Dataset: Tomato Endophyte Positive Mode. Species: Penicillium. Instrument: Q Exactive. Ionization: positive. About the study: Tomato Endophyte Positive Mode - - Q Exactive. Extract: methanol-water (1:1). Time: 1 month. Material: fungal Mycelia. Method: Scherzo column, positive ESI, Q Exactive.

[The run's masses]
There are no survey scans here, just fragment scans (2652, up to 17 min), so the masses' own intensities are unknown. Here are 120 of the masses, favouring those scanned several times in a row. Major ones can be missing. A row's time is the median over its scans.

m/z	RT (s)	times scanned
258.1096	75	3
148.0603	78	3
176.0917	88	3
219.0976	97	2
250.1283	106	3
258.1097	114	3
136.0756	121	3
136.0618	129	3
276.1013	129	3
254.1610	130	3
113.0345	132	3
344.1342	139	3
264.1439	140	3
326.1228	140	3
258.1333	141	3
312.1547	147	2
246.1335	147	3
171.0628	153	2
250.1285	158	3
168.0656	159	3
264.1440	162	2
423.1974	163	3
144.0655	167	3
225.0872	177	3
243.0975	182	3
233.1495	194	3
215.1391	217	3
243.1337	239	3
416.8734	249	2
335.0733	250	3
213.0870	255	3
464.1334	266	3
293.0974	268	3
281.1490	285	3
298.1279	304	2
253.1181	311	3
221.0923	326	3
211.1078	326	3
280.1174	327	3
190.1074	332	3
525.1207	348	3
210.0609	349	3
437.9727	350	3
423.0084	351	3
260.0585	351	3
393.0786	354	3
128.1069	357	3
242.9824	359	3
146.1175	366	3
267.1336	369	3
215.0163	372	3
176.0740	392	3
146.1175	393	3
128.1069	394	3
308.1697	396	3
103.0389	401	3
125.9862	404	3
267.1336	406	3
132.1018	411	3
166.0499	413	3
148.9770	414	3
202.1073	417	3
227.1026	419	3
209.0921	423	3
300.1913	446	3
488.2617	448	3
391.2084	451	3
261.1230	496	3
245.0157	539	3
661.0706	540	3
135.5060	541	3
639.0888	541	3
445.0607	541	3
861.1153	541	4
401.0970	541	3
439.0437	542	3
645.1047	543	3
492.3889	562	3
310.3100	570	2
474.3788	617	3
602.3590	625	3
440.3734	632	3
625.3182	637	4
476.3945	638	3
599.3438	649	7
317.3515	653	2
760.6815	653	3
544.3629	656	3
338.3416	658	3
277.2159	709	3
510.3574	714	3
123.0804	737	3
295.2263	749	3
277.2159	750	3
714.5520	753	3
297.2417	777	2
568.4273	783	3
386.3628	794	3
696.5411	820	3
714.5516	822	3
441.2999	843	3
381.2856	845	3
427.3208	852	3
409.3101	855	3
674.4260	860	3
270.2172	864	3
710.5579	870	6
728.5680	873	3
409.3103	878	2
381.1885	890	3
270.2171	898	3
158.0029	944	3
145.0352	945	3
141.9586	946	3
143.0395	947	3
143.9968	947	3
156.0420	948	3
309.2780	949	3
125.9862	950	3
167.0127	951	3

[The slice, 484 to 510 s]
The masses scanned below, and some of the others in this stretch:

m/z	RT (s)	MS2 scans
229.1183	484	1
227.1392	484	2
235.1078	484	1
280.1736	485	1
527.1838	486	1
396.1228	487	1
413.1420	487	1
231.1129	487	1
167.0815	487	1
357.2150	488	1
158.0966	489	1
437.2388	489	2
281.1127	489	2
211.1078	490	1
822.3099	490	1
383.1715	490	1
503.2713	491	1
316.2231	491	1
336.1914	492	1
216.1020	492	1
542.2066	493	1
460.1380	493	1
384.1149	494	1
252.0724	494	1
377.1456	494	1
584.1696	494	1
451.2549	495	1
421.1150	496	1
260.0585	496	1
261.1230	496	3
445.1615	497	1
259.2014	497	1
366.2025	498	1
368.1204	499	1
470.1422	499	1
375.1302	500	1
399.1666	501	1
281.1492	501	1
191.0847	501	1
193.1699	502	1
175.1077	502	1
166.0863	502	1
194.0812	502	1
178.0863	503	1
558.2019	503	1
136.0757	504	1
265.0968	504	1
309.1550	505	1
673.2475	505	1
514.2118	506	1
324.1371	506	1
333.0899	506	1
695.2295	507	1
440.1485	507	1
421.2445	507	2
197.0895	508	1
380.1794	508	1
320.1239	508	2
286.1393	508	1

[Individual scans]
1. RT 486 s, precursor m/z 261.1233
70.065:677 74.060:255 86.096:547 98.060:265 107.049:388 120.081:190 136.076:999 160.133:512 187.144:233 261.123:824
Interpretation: C14H16N2O3, [M+H]+: cyclo(tyrosyl-prolyl) or an isomer (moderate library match). O=C1C(Cc2ccc(O)cc2)N=C(O)C2CCCN12.
Assigned peaks: 70.065: C4H8N+; 98.060: C5H8NO+; 107.049: C7H7O+; 136.076: C8H10NO+; 261.123: C14H17N2O3+ precursor

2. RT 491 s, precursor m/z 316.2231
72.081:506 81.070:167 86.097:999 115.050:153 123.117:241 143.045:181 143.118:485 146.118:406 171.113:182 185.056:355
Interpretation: Tentative composition C15H30N3O4+. (p = 0.53).
Assigned peaks: 72.081: C4H10N+; 81.070: C6H9+; 86.097: C5H12N+; 115.050: C4H7N2O2+; 123.117: C9H15+; 143.045: C5H7N2O3+; 143.118: C7H15N2O+; 146.118: C7H16NO2+; 171.113: C8H15N2O2+
Chance of each structure for C15H29N3O4 [M+H]+: Leu-Ala-Ile, CCC(C)C(NC(=O)C(C)NC(=O)C(N)CC(C)C)C(=O)O (15%); Ile-Ala-Ile, CCC(C)C(N)C(=O)NC(C)C(=O)NC(C(=O)O)C(C)CC (8%); none of these (77%)

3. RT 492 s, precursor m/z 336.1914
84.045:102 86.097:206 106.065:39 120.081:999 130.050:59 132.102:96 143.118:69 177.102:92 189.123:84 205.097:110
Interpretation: C17H26N3O4+; most likely C17H25N3O4 as [M+H]+. No structure assigned. (p = 0.99). Class: Polypeptides.
Assigned peaks: 84.045: C4H6NO+; 86.097: C5H12N+; 120.081: C8H10N+; 130.050: C5H8NO3+; 132.102: C6H14NO2+; 143.118: C7H15N2O+; 177.102: C10H13N2O+; 189.123: C8H17N2O3+; 205.097: C11H13N2O2+
Chance of each structure for C17H25N3O4 [M+H]+: Phe-Gly-Leu, CC(C)CC(NC(=O)CNC(=O)C(N)Cc1ccccc1)C(=O)O (46%); Phe-Gly-Ile, CCC(C)C(NC(=O)CNC(=O)C(N)Cc1ccccc1)C(=O)O (5%); none of these (49%)

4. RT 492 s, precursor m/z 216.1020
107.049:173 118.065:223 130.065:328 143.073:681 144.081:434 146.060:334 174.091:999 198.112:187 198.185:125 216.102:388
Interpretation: Composition C13H14NO2+; not identified further. (p = 1.00).
Assigned peaks: 107.049: C7H7O+; 118.065: C8H8N+; 130.065: C9H8N+; 143.073: C10H9N+•; 144.081: C10H10N+; 146.060: C9H8NO+; 174.091: C11H12NO+; 216.102: C13H14NO2+ precursor

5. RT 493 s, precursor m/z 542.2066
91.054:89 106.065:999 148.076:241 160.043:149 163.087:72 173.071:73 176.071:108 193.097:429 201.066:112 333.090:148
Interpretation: C26H32N5O6S+; most likely C26H31N5O6S as [M+H]+. No structure assigned. (p = 0.74).
Assigned peaks: 91.054: C7H7+; 106.065: C7H8N+; 148.076: C9H10NO+; 160.043: C6H10NO2S+; 163.087: C9H11N2O+; 173.071: C10H9N2O+; 176.071: C10H10NO2+; 193.097: C10H13N2O2+

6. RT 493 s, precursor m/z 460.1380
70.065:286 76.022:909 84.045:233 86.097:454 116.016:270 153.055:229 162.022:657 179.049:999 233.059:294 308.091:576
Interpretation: Tentative composition C18H26N3O9S+. (p = 0.55). Class: Carboxylic acids and derivatives.
Assigned peaks: 70.065: C4H8N+; 76.022: C2H6NS+; 84.045: C4H6NO+; 86.097: C5H12N+; 116.016: C4H6NOS+; 153.055: C8H9O3+; 162.022: C5H8NO3S+; 308.091: C10H18N3O6S+

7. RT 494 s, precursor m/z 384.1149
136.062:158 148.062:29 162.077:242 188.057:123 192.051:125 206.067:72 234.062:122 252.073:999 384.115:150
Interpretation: Putatively S-N6-succinyladenosine (C14H17N5O8, [M+H]+): C(=O)(O)CC(Nc1ncnc2c1ncn2C1OC(CO)C(O)C1O)C(=O)O.
Assigned peaks: 136.062: C5H6N5+ protonated adenine; 148.062: C6H6N5+; 162.077: C7H8N5+; 188.057: C8H6N5O+; 192.051: C7H6N5O2+; 206.067: C8H8N5O2+; 234.062: C9H8N5O3+; 252.073: C9H10N5O4+; 384.115: C14H18N5O8+ precursor

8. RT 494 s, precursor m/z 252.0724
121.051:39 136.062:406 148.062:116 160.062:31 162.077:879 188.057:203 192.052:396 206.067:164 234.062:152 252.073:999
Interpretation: Composition C9H10N5O4+; not identified further. (p = 1.00).
Assigned peaks: 121.051: C5H5N4+; 136.062: C5H6N5+; 148.062: C6H6N5+; 162.077: C7H8N5+; 188.057: C8H6N5O+; 192.052: C7H6N5O2+; 206.067: C8H8N5O2+; 234.062: C9H8N5O3+; 252.073: C9H10N5O4+ precursor

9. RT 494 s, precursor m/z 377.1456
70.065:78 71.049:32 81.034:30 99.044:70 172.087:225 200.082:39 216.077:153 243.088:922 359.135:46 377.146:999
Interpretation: [M+H]+, C17H20N4O6, Cc1cc2nc3c(=O)[nH]c(=O)nc-3n(CC(O)C(O)C(O)CO)c2cc1C, Riboflavin [level 2]. Belongs to Organoheterocyclic compounds > Pteridines and derivatives.
Assigned peaks: 71.049: C4H7O+; 81.034: C5H5O+; 99.044: C5H7O2+; 172.087: C10H10N3+; 200.082: C11H10N3O+; 216.077: C11H10N3O2+; 243.088: C12H11N4O2+; 359.135: C17H19N4O5+; 377.146: C17H21N4O6+ precursor

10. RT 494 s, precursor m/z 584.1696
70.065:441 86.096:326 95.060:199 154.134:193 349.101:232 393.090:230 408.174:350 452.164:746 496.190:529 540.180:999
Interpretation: Candidate ion formulas, none certain: C28H30N3O9S+ 0.15. Precursor loses CO2 to 540.180. By mass alone: 154.134 C8H16N3+, 95.060 C5H7N2+, 86.096 C5H12N+, 70.065 C4H8N+. Commonly read as 86.096 (leucine or isoleucine immonium), 70.065 (proline immonium), though other structures fit.

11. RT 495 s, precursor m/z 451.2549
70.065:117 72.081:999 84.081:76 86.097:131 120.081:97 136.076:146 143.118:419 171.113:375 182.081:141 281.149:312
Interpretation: [M+H]+ of C22H34N4O6; a weak lead is Aspergillide G, CC(N)C(=O)NC(C(=O)NC(C(=O)NC(Cc1ccc(O)cc1)C(=O)O)C(C)C)C(C)C or something close to it. (p = 0.52). Class: Polypeptides.
Assigned peaks: 70.065: C4H8N+; 72.081: C4H10N+; 84.081: C5H10N+; 86.097: C5H12N+; 120.081: C8H10N+; 136.076: C8H10NO+; 143.118: C7H15N2O+; 171.113: C8H15N2O2+; 182.081: C9H12NO3+; 281.149: C14H21N2O4+

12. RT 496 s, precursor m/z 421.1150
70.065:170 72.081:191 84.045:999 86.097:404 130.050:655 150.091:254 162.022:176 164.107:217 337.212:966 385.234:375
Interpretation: By mass alone: 164.107 C10H14NO+, 150.091 C9H12NO+, 130.050 C5H8NO3+, 86.097 C5H12N+, 84.045 C4H6NO+, 72.081 C4H10N+, 70.065 C4H8N+. Commonly read as 86.097 (leucine or isoleucine immonium), 84.045 (glutamate or glutamine fragment), 70.065 (proline immonium), though other structures fit.

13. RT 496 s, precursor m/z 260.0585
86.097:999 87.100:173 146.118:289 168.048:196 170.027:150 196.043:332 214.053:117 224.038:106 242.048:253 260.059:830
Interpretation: C10H14NO5S+; most likely C10H13NO5S as [M+H]+. No structure assigned.

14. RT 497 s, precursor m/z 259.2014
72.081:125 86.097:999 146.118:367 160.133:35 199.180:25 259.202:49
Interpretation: [M+H]+ of C13H26N2O3; a weak lead is Leu-leu-ome, COC(=O)C(CC(C)C)NC(=O)C(N)CC(C)C or something close to it. (p = 0.52). Class: Carboxylic acids and derivatives.
Assigned peaks: 72.081: C4H10N+; 86.097: C5H12N+; 146.118: C7H16NO2+; 259.202: C13H27N2O3+ precursor

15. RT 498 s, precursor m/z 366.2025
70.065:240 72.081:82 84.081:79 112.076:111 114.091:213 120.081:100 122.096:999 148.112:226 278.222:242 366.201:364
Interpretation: Tentative composition C18H28N3O5+. (p = 0.65).
Assigned peaks: 70.065: C4H8N+; 72.081: C4H10N+; 84.081: C5H10N+; 112.076: C6H10NO+; 114.091: C6H12NO+; 120.081: C8H10N+; 122.096: C8H12N+; 148.112: C10H14N+; 278.222: C16H28N3O+; 366.201: C18H28N3O5+ precursor

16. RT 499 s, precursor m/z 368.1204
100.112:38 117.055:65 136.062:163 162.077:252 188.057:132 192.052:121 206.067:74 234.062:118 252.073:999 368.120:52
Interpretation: C14H18N5O7+; most likely C14H17N5O7 as [M+H]+. No structure assigned. (p = 1.00). Class: Purine nucleosides.
Assigned peaks: 117.055: C5H9O3+; 136.062: C5H6N5+; 162.077: C7H8N5+; 188.057: C8H6N5O+; 192.052: C7H6N5O2+; 206.067: C8H8N5O2+; 234.062: C9H8N5O3+; 252.073: C9H10N5O4+; 368.120: C14H18N5O7+ precursor
Chance of each structure for C14H17N5O7 [M+H]+: O=C(O)CC(Nc1ncnc2c1ncn2C1CC(O)C(CO)O1)C(=O)O (in silico) (21%); none of these (79%)

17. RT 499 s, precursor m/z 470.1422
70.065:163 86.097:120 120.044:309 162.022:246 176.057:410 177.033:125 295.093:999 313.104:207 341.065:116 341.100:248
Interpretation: C20H20N7O7+; most likely C20H19N7O7 as [M+H]+. No structure assigned. (p = 0.81). Class: Carboxylic acids and derivatives.
Assigned peaks: 70.065: C4H8N+; 86.097: C5H12N+; 120.044: C7H6NO+; 176.057: C7H6N5O+; 341.100: C15H13N6O4+
Chance of each structure for C20H19N7O7 [M+H]+: N=c1nc(O)c2nc(CN(C=O)c3ccc(C(=O)NC(CCC(=O)O)C(=O)O)cc3)cnc2[nH]1 (14%); Nc1nc2ncc(CNc3ccc(C(=O)N(C=O)C(CCC(=O)O)C(=O)O)cc3)nc2c(=O)[nH]1 (7%); Nc1nc2ncc(CNc3ccc(C(=O)NC(CC(C=O)C(=O)O)C(=O)O)cc3)nc2c(=O)[nH]1 (6%); Nc1nc2ncc(CNc3ccc(C(=O)NC(CCC(=O)OC=O)C(=O)O)cc3)nc2c(=O)[nH]1 (5%); none of these (68%)

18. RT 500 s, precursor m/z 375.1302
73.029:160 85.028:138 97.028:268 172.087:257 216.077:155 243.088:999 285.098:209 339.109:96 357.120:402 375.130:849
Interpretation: C17H19N4O6+; most likely C17H18N4O6 as [M+H]+. No structure assigned. (p = 0.98).
Assigned peaks: 73.029: C3H5O2+; 85.028: C4H5O2+; 97.028: C5H5O2+; 172.087: C10H10N3+; 216.077: C11H10N3O2+; 243.088: C12H11N4O2+; 285.098: C14H13N4O3+; 339.109: C17H15N4O4+; 357.120: C17H17N4O5+; 375.130: C17H19N4O6+ precursor

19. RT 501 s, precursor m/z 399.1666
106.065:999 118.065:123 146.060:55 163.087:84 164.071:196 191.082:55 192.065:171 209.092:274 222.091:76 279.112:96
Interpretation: C20H23N4O5+; most likely C20H22N4O5 as [M+H]+. No structure assigned. (p = 0.99).
Assigned peaks: 106.065: C7H8N+; 118.065: C8H8N+; 146.060: C9H8NO+; 163.087: C9H11N2O+; 164.071: C9H10NO2+; 191.082: C10H11N2O2+; 192.065: C10H10NO3+; 209.092: C10H13N2O3+; 222.091: C15H12NO+; 279.112: C17H15N2O2+
Chance of each structure for C20H22N4O5 [M+H]+: NC(C(=O)NCC(=O)NC(C(=O)NCC(=O)O)c1ccccc1)c1ccccc1 (in silico) (13%); none of these (87%)

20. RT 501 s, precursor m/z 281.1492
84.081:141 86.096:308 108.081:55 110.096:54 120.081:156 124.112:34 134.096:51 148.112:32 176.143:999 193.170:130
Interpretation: Candidate ion formulas, none certain: C14H21N2O4+ 0.80. If right, neutral C14H20N2O4, [M+H]+. Under C14H21N2O4+: peaks explained: 193.170 C12H21N2+, 176.143 C12H18N+, 134.096 C9H12N+, 120.081 C8H10N+, 110.096 C7H12N+, 108.081 C7H10N+, 86.096 C5H12N+, 84.081 C5H10N+.

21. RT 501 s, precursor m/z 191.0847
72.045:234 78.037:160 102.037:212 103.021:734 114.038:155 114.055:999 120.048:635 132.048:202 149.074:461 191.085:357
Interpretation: C7H15N2O2S+; most likely C7H14N2O2S as [M+H]+. No structure assigned. (p = 0.90). Class: Carboxylic acids and derivatives.
Assigned peaks: 72.045: C3H6NO+; 78.037: C2H8NS+; 102.037: C4H8NS+; 103.021: C4H7OS+; 114.038: C5H8NS+; 114.055: C5H8NO2+; 120.048: C4H10NOS+; 132.048: C5H10NOS+; 149.074: C5H13N2OS+; 191.085: C7H15N2O2S+ precursor
Chance of each structure for C7H14N2O2S [M+H]+: S-[2-(3-aminopropanoylamino)ethyl] ethanethioate, CC(=O)SCCNC(=O)CCN (38%); CC(=O)NCCC(=O)SCCN (in silico) (4%); none of these (58%)

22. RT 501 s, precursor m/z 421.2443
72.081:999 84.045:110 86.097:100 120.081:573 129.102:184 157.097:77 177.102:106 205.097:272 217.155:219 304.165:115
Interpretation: C21H33N4O5+; most likely C21H32N4O5 as [M+H]+. No structure assigned. (p = 0.98).
Assigned peaks: 72.081: C4H10N+; 84.045: C4H6NO+; 86.097: C5H12N+; 120.081: C8H10N+; 129.102: C6H13N2O+; 157.097: C7H13N2O2+; 177.102: C10H13N2O+; 205.097: C11H13N2O2+; 217.155: C10H21N2O3+; 304.165: C16H22N3O3+
Chance of each structure for C21H32N4O5 [M+H]+: CC(C)C(NC(=O)C(NC(=O)CNC(=O)C(N)Cc1ccccc1)C(C)C)C(=O)O (in silico) (19%); none of these (81%)

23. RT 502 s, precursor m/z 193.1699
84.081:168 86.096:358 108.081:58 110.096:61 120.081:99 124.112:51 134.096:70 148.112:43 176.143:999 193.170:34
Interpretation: C12H21N2+; most likely C12H20N2 as [M+H]+. No structure assigned. (p = 0.92).
Assigned peaks: 84.081: C5H10N+; 86.096: C5H12N+; 108.081: C7H10N+; 110.096: C7H12N+; 120.081: C8H10N+; 124.112: C8H14N+; 134.096: C9H12N+; 148.112: C10H14N+; 176.143: C12H18N+; 193.170: C12H21N2+ precursor

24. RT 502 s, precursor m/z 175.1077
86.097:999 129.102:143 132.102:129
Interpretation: [M+H]+ of C7H14N2O3; a weak lead is 2-(carbamoylamino)-3-methylpentanoic acid, CCC(C)C(NC(N)=O)C(=O)O or something close to it. (p = 0.51).
Assigned peaks: 86.097: C5H12N+; 129.102: C6H13N2O+; 132.102: C6H14NO2+
Chance of each structure for C7H14N2O3 [M+H]+: 2-(carbamoylamino)-3-methylpentanoic acid, CCC(C)C(NC(N)=O)C(=O)O (40%); CC(C)CC(NC(N)=O)C(=O)O (4%); none of these (56%)

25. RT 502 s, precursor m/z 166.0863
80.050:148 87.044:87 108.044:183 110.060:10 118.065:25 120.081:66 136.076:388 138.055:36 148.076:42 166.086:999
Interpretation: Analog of Bucetin (CCOc1ccc(NC(=O)CC(C)O)cc1); mass difference -58.0419, -C3H6O. Likely C9H11NO2, observed as [M+H]+. The scaffold is a hypothesis.
Assigned peaks: 80.050: C5H6N+; 87.044: C4H7O2+; 108.044: C6H6NO+; 110.060: C6H8NO+; 136.076: C8H10NO+; 148.076: C9H10NO+; 166.086: C9H12NO2+ precursor

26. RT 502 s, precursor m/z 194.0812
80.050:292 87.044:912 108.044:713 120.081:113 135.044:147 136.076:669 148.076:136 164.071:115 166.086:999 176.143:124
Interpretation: Composition C10H12NO3+; not identified further. (p = 0.99).
Assigned peaks: 80.050: C5H6N+; 87.044: C4H7O2+; 108.044: C6H6NO+; 120.081: C8H10N+; 135.044: C8H7O2+; 136.076: C8H10NO+; 148.076: C9H10NO+; 164.071: C9H10NO2+; 166.086: C9H12NO2+
Chance of each structure: 4-[2-formyl-5-(hydroxymethyl)pyrrol-1-yl]butanoic acid, O=Cc1ccc(CO)n1CCCC(=O)O as [M+H-H2O]+ (30%); CCC1C(=O)OCc2ccc(C=O)n21 as [M+H]+ (9%); none of these (61%)

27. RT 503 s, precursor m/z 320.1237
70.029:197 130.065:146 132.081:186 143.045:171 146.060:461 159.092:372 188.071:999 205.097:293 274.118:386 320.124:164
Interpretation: [M+H]+ of C15H17N3O5; a weak lead is NC(CC(=O)NC(Cc1c[nH]c2ccccc12)C(=O)O)C(=O)O or something close to it. (p = 0.52).
Assigned peaks: 70.029: C3H4NO+; 130.065: C9H8N+; 132.081: C9H10N+; 143.045: C5H7N2O3+; 146.060: C9H8NO+; 159.092: C10H11N2+; 188.071: C11H10NO2+; 205.097: C11H13N2O2+; 274.118: C14H16N3O3+; 320.124: C15H18N3O5+ precursor
Chance of each structure for C15H17N3O5 [M+H]+: NC(CC(=O)NC(Cc1c[nH]c2ccccc12)C(=O)O)C(=O)O (40%); aspartyltryptophan, NC(CC(=O)O)C(=O)NC(Cc1c[nH]c2ccccc12)C(=O)O (21%); none of these (39%)

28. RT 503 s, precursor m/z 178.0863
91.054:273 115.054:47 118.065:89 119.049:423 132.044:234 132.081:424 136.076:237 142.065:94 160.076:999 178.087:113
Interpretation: C10H12NO2+; most likely C10H11NO2 as [M+H]+. No structure assigned. (p = 0.86).
Assigned peaks: 91.054: C7H7+; 115.054: C9H7+; 118.065: C8H8N+; 119.049: C8H7O+; 132.044: C8H6NO+; 132.081: C9H10N+; 136.076: C8H10NO+; 142.065: C10H8N+; 160.076: C10H10NO+; 178.087: C10H12NO2+ precursor
Chance of each structure for C10H11NO2 [M+H]+: 3-(2-hydroxyethyl)-1,3-dihydroindol-2-one, O=C1Nc2ccccc2C1CCO (9%); 3-hydroxy-1,3,4,5-tetrahydro-1-benzazepin-2-one, O=C1Nc2ccccc2CCC1O (8%); 3a-Hydroxyfuroindoline, OC12CCOC1Nc1ccccc12 (4%); CC1c2ccccc2NC(=O)C1O (in silico) (3%); none of these (76%)

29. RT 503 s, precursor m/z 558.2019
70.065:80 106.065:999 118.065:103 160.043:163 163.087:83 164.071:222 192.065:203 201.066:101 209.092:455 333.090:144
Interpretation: C26H32N5O7S+; most likely C26H31N5O7S as [M+H]+. No structure assigned. (p = 0.86).
Assigned peaks: 70.065: C4H8N+; 106.065: C7H8N+; 118.065: C8H8N+; 160.043: C6H10NO2S+; 163.087: C9H11N2O+; 164.071: C9H10NO2+; 192.065: C10H10NO3+; 209.092: C10H13N2O3+
Chance of each structure for C26H31N5O7S [M+H]+: CC1(C)SC(C(NC(=O)C(N)c2ccccc2)C(=O)NC(C(=O)NCC(=O)O)c2ccccc2)NC1C(=O)O (in silico) (20%); none of these (80%)

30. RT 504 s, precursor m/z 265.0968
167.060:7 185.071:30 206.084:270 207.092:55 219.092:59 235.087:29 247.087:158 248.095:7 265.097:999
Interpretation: Likely Perlolyrine, OCc1ccc(-c2nccc3c2[nH]c2ccccc23)o1 (C16H12N2O2, [M+H]+). (p = 0.74).
Assigned peaks: 185.071: C11H9N2O+; 206.084: C14H10N2+•; 207.092: C14H11N2+; 219.092: C15H11N2+; 235.087: C15H11N2O+; 247.087: C16H11N2O+; 265.097: C16H13N2O2+ precursor
Chance of each structure for C16H12N2O2 [M+H]+: Perlolyrine, OCc1ccc(-c2nccc3c2[nH]c2ccccc23)o1 (74%); none of these (26%)

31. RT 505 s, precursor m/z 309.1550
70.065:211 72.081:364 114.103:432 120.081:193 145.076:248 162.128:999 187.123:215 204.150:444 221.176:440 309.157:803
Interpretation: Candidate ion formulas, none certain: C14H21N4O4+ 0.16. By mass alone: 145.076 C9H9N2+, 120.081 C8H10N+, 114.103 C5H12N3+, 72.081 C4H10N+, 70.065 C4H8N+. Commonly read as 120.081 (phenylalanine immonium), 70.065 (proline immonium), though other structures fit.

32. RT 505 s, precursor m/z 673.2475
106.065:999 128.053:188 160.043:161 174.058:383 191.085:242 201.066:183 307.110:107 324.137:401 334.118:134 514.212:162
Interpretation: [M+H]+ of C31H40N6O7S2; a weak lead is CC1(C)SC(CNC(=O)C(NC(=O)C(NC(=O)C(N)c2ccccc2)C2NC(C(=O)O)C(C)(C)S2)c2ccccc2)NC1C(=O)O or something close to it. (p = 0.52). Class: Carboxylic acids and derivatives.
Assigned peaks: 106.065: C7H8N+; 128.053: C6H10NS+; 160.043: C6H10NO2S+; 174.058: C7H12NO2S+; 324.137: C15H22N3O3S+
Chance of each structure for C31H40N6O7S2 [M+H]+: CC1(C)SC(CNC(=O)C(NC(=O)C(NC(=O)C(N)c2ccccc2)C2NC(C(=O)O)C(C)(C)S2)c2ccccc2)NC1C(=O)O (41%); none of these (59%)

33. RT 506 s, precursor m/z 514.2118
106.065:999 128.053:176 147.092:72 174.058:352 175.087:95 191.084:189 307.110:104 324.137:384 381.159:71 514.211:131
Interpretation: C25H32N5O5S+; most likely C25H31N5O5S as [M+H]+. No structure assigned. (p = 0.91).
Assigned peaks: 106.065: C7H8N+; 128.053: C6H10NS+; 147.092: C9H11N2+; 174.058: C7H12NO2S+; 175.087: C10H11N2O+; 191.084: C7H15N2O2S+; 381.159: C17H25N4O4S+; 514.211: C25H32N5O5S+ precursor
Chance of each structure for C25H31N5O5S [M+H]+: CC1(C)SC(CNC(=O)C(NC(=O)CNC(=O)C(N)c2ccccc2)c2ccccc2)NC1C(=O)O (in silico) (11%); none of these (89%)

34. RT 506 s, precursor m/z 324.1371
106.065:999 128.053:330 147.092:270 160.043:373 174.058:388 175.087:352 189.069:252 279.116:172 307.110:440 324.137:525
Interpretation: Composition C15H22N3O3S+; not identified further. (p = 1.00). Class: Carboxylic acids and derivatives.
Assigned peaks: 106.065: C7H8N+; 128.053: C6H10NS+; 147.092: C9H11N2+; 160.043: C6H10NO2S+; 174.058: C7H12NO2S+; 175.087: C10H11N2O+; 189.069: C7H13N2O2S+; 279.116: C14H19N2O2S+; 307.110: C15H19N2O3S+; 324.137: C15H22N3O3S+ precursor

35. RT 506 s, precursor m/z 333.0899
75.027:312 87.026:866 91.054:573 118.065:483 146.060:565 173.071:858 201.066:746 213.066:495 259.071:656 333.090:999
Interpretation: Tentative composition C16H17N2O4S+. (p = 0.69).
Assigned peaks: 75.027: C3H7S+; 87.026: C4H7S+; 91.054: C7H7+; 118.065: C8H8N+; 146.060: C9H8NO+; 173.071: C10H9N2O+; 201.066: C11H9N2O2+; 213.066: C12H9N2O2+; 259.071: C13H11N2O4+; 333.090: C16H17N2O4S+ precursor

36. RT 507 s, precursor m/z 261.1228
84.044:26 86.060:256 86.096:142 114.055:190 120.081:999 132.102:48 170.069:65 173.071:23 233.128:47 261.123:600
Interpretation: [M+H]+ of C14H16N2O3. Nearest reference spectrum cyclo(Phe-4-Hyp), O=C1NC(Cc2ccccc2)C(=O)N2CC(O)CC12; the fit is partial, so an isomer is as likely. The isomer cyclo(-L-Phe-D-6-Hyp) (O=C1C(Cc2ccccc2)NC(=O)C2(O)CCCN12) fits about as well.
Assigned peaks: 114.055: C5H8NO2+; 120.081: C8H10N+; 233.128: C13H17N2O2+; 261.123: C14H17N2O3+ precursor

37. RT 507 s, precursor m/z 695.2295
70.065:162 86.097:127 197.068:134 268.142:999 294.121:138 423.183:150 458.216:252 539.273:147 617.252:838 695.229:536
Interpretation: Appears at about the same time as scan 32, and the two masses fit one molecule, C31H40N6O7S2, as [M+H]+ there and [M+Na]+ here. That would make the ion C31H40N6NaO7S2+.
Assigned peaks: 70.065: C4H8N+; 86.097: C5H12N+; 197.068: C10H10N2NaO+; 268.142: C14H19N3NaO+; 617.252: C30H38N6NaO5S+; 695.229: C31H40N6NaO7S2+ precursor
Chance of each structure for C31H40N6O7S2 [M+Na]+: CC1(C)SC(CNC(=O)C(NC(=O)C(NC(=O)C(N)c2ccccc2)C2NC(C(=O)O)C(C)(C)S2)c2ccccc2)NC1C(=O)O (48%); CN(C(=O)C(NC(=O)C(NC(=O)C(N)c1ccccc1)C1NC(C(=O)O)C(C)(C)S1)c1ccccc1)C1NC(C(=O)O)C(C)(C)S1 (7%); none of these (45%)

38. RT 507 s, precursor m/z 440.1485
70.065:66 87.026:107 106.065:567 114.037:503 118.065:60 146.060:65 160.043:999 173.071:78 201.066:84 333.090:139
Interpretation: C19H26N3O7S+; most likely C19H25N3O7S as [M+H]+. No structure assigned. (p = 0.97).
Assigned peaks: 70.065: C4H8N+; 87.026: C4H7S+; 106.065: C7H8N+; 114.037: C5H8NS+; 118.065: C8H8N+; 146.060: C9H8NO+; 160.043: C6H10NO2S+; 173.071: C10H9N2O+; 201.066: C11H9N2O2+; 333.090: C16H17N2O4S+

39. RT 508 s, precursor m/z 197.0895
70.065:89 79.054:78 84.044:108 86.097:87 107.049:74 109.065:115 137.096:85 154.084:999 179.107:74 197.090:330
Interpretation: C7H14N2NaO3+; most likely C7H14N2O3 as [M+Na]+. No structure assigned. (p = 0.93). Class: Carboxylic acids and derivatives. Another ion of the same compound would help confirm this.
Assigned peaks: 70.065: C4H8N+; 79.054: C6H7+; 84.044: C4H6NO+; 86.097: C5H12N+; 107.049: C7H7O+; 109.065: C7H9O+; 154.084: C6H13NNaO2+; 197.090: C7H14N2NaO3+ precursor

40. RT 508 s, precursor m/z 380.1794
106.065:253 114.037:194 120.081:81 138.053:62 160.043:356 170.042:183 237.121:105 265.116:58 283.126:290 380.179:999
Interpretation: C16H27N3NaO6+; most likely C16H27N3O6 as [M+Na]+. No structure assigned. (p = 0.99).
Assigned peaks: 106.065: C7H8N+; 120.081: C8H10N+; 138.053: C5H9NNaO2+; 170.042: C5H9NNaO4+; 237.121: C10H18N2NaO3+; 265.116: C11H18N2NaO4+; 283.126: C11H20N2NaO5+; 380.179: C16H27N3NaO6+ precursor

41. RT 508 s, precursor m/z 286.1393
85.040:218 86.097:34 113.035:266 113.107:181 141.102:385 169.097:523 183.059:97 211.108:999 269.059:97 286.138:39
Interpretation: C12H20N3O5+; most likely C12H19N3O5 as [M+H]+. No structure assigned. (p = 0.96). Class: Carboxylic acids and derivatives.
Assigned peaks: 85.040: C3H5N2O+; 113.035: C4H5N2O2+; 113.107: C6H13N2+; 141.102: C7H13N2O+; 169.097: C8H13N2O2+; 211.108: C10H15N2O3+; 286.138: C12H20N3O5+ precursor
Chance of each structure for C12H19N3O5 [M+H]+: CC(C)CC1NC(=O)C(CC(=O)NCC(=O)O)NC1=O (in silico) (20%); none of these (80%)

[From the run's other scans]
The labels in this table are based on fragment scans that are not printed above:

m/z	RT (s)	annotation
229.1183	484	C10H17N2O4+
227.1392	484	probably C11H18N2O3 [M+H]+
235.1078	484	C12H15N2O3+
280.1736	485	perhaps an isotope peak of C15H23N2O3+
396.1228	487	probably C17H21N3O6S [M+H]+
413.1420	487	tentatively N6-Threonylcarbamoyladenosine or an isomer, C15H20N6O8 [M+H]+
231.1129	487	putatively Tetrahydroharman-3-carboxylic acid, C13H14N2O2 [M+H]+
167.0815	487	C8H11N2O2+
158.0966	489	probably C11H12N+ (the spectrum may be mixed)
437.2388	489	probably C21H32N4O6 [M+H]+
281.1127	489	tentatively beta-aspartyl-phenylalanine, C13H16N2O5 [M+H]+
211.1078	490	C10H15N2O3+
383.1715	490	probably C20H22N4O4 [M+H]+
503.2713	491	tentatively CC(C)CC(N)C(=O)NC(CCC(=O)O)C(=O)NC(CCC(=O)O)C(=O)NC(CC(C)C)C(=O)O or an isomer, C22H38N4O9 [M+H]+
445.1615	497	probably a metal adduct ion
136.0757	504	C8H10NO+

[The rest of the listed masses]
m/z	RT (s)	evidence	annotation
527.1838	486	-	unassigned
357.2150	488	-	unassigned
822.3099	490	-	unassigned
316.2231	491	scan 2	tentatively C15H30N3O4+
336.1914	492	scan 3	probably C17H25N3O4 [M+H]+
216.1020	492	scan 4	C13H14NO2+
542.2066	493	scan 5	probably C26H31N5O6S [M+H]+
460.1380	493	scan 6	tentatively C18H26N3O9S+
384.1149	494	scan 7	putatively S-N6-succinyladenosine, C14H17N5O8 [M+H]+
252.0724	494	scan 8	C9H10N5O4+
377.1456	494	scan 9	putatively Riboflavin, C17H20N4O6 [M+H]+
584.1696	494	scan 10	unassigned
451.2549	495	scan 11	tentatively Aspergillide G or an isomer, C22H34N4O6 [M+H]+
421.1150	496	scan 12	unassigned
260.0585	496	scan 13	probably C10H13NO5S [M+H]+
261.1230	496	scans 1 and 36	tentatively cyclo(tyrosyl-prolyl) or an isomer, C14H16N2O3 [M+H]+
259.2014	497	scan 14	tentatively Leu-leu-ome or an isomer, C13H26N2O3 [M+H]+
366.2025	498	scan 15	tentatively C18H28N3O5+
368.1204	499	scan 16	probably C14H17N5O7 [M+H]+
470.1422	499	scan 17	probably C20H19N7O7 [M+H]+
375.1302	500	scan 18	probably C17H18N4O6 [M+H]+
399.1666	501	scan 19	probably C20H22N4O5 [M+H]+
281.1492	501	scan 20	unassigned
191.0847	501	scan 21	probably C7H14N2O2S [M+H]+
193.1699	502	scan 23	probably C12H20N2 [M+H]+
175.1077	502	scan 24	tentatively 2-(carbamoylamino)-3-methylpentanoic acid or an isomer, C7H14N2O3 [M+H]+
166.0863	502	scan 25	probably C9H11NO2 [M+H]+
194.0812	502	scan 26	C10H12NO3+
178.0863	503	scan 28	probably C10H11NO2 [M+H]+
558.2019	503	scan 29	probably C26H31N5O7S [M+H]+
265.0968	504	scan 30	likely Perlolyrine, C16H12N2O2 [M+H]+
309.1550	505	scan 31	unassigned
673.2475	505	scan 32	tentatively CC1(C)SC(CNC(=O)C(NC(=O)C(NC(=O)C(N)c2ccccc2)C2NC(C(=O)O)C(C)(C)S2)c2ccccc2)NC1C(=O)O or an isomer, C31H40N6O7S2 [M+H]+
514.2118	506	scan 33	probably C25H31N5O5S [M+H]+
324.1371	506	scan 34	C15H22N3O3S+
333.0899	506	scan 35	tentatively C16H17N2O4S+
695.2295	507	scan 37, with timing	probably [M+Na]+ of the molecule that gives 673.2475 (C31H40N6O7S2)
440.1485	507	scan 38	probably C19H25N3O7S [M+H]+
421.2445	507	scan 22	probably C21H32N4O5 [M+H]+
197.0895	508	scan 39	probably C7H14N2O3 [M+Na]+
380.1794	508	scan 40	probably C16H27N3O6 [M+Na]+
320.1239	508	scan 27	tentatively NC(CC(=O)NC(Cc1c[nH]c2ccccc12)C(=O)O)C(=O)O or an isomer, C15H17N3O5 [M+H]+
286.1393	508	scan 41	probably C12H19N3O5 [M+H]+

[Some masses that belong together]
- At 505 s, 2 masses probably come from one molecule, tentatively CC1(C)SC(CNC(=O)C(NC(=O)C(NC(=O)C(N)c2ccccc2)C2NC(C(=O)O)C(C)(C)S2)c2ccccc2)NC1C(=O)O or an isomer (C31H40N6O7S2): 673.2475 [M+H]+ and 695.2295 [M+Na]+.